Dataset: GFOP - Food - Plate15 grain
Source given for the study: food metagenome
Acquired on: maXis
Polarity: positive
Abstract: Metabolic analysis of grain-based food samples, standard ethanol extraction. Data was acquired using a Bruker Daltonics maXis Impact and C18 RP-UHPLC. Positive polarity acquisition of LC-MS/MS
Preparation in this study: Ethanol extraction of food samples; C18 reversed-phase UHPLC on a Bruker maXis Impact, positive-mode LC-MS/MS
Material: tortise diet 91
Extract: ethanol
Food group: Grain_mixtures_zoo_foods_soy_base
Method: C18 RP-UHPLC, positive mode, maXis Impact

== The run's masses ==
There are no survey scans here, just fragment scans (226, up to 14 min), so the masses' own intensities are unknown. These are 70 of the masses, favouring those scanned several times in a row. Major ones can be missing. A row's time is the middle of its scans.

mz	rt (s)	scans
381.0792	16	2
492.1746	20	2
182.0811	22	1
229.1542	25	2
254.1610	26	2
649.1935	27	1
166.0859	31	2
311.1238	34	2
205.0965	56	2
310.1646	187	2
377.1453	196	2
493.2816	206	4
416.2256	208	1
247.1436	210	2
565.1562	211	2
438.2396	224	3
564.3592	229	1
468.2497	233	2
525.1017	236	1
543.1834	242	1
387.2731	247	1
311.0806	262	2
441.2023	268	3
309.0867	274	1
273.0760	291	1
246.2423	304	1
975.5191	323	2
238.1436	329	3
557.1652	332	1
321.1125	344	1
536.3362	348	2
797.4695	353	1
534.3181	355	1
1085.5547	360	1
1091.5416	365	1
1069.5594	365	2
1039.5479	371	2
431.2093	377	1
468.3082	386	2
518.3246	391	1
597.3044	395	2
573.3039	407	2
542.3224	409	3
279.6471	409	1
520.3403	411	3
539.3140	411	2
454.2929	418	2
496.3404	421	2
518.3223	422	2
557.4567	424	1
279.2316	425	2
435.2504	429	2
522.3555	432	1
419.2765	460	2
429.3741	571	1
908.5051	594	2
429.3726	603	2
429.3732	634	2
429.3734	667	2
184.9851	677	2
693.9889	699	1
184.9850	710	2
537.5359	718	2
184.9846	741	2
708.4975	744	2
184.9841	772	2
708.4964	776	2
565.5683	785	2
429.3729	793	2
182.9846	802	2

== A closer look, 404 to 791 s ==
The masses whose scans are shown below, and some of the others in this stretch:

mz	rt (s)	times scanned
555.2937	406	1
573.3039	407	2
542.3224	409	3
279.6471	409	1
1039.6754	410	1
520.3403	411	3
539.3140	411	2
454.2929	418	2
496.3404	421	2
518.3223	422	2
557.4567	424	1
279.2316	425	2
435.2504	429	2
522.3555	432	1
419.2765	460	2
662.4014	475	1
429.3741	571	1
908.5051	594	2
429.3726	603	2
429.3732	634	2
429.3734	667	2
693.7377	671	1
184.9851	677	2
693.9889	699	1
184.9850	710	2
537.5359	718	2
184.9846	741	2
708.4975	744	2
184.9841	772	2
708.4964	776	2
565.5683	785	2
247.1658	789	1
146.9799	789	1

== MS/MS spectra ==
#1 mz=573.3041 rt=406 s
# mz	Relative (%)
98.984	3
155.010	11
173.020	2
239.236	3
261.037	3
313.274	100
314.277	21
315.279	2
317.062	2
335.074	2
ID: Probably LPI 16:0, C25H49O12P, as [M+H]+.
Peak formulas, by exact mass: 313.274 = C19H37O3+; 155.010 = C3H8O5P+

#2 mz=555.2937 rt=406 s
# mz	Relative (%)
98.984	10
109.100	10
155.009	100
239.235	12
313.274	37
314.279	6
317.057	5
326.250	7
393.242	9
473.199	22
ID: Probably LPI 16:0, C25H49O12P, as [M+H-H2O]+.
Peak formulas, by exact mass: 393.242 = C19H38O6P+; 313.274 = C19H37O3+; 239.235 = C16H31O+; 155.009 = C3H8O5P+; 109.100 = C8H13+; 98.984 = H4O4P+

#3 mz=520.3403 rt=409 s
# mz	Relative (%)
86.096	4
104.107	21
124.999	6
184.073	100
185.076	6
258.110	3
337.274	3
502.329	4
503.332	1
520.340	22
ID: lysophosphatidylcholine; LPC 18:2; C26H50NO7P; [M+H]+.
Peak formulas, by exact mass: 520.340 = C26H51NO7P+ precursor; 502.329 = C26H49NO6P+; 184.073 = C5H15NO4P+; 124.999 = C2H6O4P+; 104.107 = C5H14NO+

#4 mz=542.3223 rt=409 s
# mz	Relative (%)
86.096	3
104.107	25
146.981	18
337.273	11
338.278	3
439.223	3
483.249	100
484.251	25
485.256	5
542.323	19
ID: Appears at about the same time as scan 3, and together they fit one molecule, C26H50NO7P, as [M+H]+ there and [M+Na]+ here. That would make the ion C26H50NNaO7P+.
Peak formulas, by exact mass: 542.323 = C26H50NNaO7P+ precursor; 483.249 = C23H41NaO7P+; 337.273 = C21H37O3+; 146.981 = C2H5NaO4P+; 104.107 = C5H14NO+

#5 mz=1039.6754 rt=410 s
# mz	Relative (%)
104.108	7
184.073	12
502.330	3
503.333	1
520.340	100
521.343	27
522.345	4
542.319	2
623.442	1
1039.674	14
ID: Elutes with scan 3, and the two masses fit one molecule, C26H50NO7P, as [M+H]+ there and [2M+H]+ here. The ion is then C52H101N2O14P2+.

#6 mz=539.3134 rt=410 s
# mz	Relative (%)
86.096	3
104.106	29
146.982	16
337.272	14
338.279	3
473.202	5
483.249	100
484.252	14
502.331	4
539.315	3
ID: Losses from the precursor: C4H8 to 483.249. Small ions: 104.106 C5H14NO+. Commonly read as 104.106 (choline), though other structures fit. No formula scored well. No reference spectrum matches.

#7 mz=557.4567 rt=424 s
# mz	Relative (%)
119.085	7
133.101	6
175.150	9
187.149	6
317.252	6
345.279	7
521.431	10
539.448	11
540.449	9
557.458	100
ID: Ion formula probably C36H61O4+.
Peak formulas, by exact mass: 557.458 = C36H61O4+ precursor; 540.449 = C36H60O3+•; 539.448 = C36H59O3+; 521.431 = C36H57O2+; 345.279 = C23H37O2+; 133.101 = C10H13+; 119.085 = C9H11+

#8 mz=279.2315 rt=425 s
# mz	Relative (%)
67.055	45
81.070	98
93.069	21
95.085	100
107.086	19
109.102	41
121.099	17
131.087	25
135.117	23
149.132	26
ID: Probably FA 18:3, C18H30O2, as [M+H]+.
Peak formulas, by exact mass: 149.132 = C11H17+; 135.117 = C10H15+; 109.102 = C8H13+; 107.086 = C8H11+; 95.085 = C7H11+; 93.069 = C7H9+; 81.070 = C6H9+; 67.055 = C5H7+

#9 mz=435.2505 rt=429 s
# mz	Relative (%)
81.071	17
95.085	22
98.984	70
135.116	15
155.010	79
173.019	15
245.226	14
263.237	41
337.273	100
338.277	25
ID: A weak lead: LPA 18:2, C21H39O7P, [M+H]+.
Peak formulas, by exact mass: 337.273 = C21H37O3+; 263.237 = C18H31O+; 245.226 = C18H29+; 173.019 = C3H10O6P+; 155.010 = C3H8O5P+; 135.116 = C10H15+; 98.984 = H4O4P+; 95.085 = C7H11+

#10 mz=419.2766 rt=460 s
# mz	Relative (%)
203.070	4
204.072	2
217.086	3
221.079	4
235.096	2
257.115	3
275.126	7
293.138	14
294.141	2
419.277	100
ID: Composition C23H40NaO5+; not identified further. Another ion of the same compound would help confirm this.

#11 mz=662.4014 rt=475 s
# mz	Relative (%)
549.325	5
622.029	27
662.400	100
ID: Ion formula probably C33H57N3NaO9+. This scan alone may not settle the call.

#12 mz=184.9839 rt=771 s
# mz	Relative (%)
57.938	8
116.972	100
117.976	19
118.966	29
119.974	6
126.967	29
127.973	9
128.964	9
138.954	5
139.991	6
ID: Likely inorganic or metal-containing ion.

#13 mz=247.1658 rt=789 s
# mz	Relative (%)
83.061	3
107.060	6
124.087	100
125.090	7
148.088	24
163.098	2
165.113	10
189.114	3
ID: Ion formula probably C12H19N6+.
Peak formulas, by exact mass: 165.113 = C8H13N4+; 124.087 = C6H10N3+; 107.060 = C6H7N2+

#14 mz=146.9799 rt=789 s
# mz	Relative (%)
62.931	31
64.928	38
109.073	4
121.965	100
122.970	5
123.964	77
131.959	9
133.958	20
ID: Likely inorganic or metal-containing ion.

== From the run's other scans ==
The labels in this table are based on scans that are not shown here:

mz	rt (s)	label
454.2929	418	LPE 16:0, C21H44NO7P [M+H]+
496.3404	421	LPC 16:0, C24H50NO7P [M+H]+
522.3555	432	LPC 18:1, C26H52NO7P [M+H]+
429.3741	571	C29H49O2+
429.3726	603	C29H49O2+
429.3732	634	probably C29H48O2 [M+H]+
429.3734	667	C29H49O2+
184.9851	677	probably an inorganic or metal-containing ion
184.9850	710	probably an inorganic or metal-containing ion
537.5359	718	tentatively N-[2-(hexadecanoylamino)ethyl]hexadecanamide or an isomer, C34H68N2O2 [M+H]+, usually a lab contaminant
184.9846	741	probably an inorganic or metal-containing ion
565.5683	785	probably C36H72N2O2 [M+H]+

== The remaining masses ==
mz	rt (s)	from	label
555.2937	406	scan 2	likely LPI 16:0, C25H49O12P [M+H-H2O]+
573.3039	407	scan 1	likely LPI 16:0, C25H49O12P [M+H]+
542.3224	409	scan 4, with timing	probably [M+Na]+ of the molecule that gives 520.3403 (LPC 18:2)
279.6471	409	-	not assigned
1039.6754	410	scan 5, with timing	probably [2M+H]+ of the molecule that gives 520.3403 (LPC 18:2)
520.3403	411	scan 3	LPC 18:2, C26H50NO7P [M+H]+
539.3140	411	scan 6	not assigned
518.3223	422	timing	probably [M+Na]+ of the molecule that gives 496.3404 (LPC 16:0)
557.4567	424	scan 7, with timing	probably [2M+H]+ of the molecule that gives 279.2316 (likely FA 18:3)
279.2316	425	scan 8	likely FA 18:3, C18H30O2 [M+H]+
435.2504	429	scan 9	tentatively LPA 18:2, C21H39O7P [M+H]+
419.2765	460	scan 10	probably C23H40NaO5+
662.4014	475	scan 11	tentatively C33H57N3NaO9+
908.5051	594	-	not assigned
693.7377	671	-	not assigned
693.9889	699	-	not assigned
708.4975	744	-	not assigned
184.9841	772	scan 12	probably an inorganic or metal-containing ion
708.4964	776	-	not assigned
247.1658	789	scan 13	tentatively C12H19N6+
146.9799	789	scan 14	probably an inorganic or metal-containing ion

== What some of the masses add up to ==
- At 411 s, 3 masses probably come from one molecule, LPC 18:2 (C26H50NO7P): 520.3403 [M+H]+, 542.3224 [M+Na]+ and 1039.6754 [2M+H]+.
- At 421 s, 2 masses probably come from one molecule, LPC 16:0 (C24H50NO7P): 496.3404 [M+H]+ and 518.3223 [M+Na]+.
- At 425 s, 2 masses probably come from one molecule, likely FA 18:3 (C18H30O2): 279.2316 [M+H]+ and 557.4567 [2M+H]+.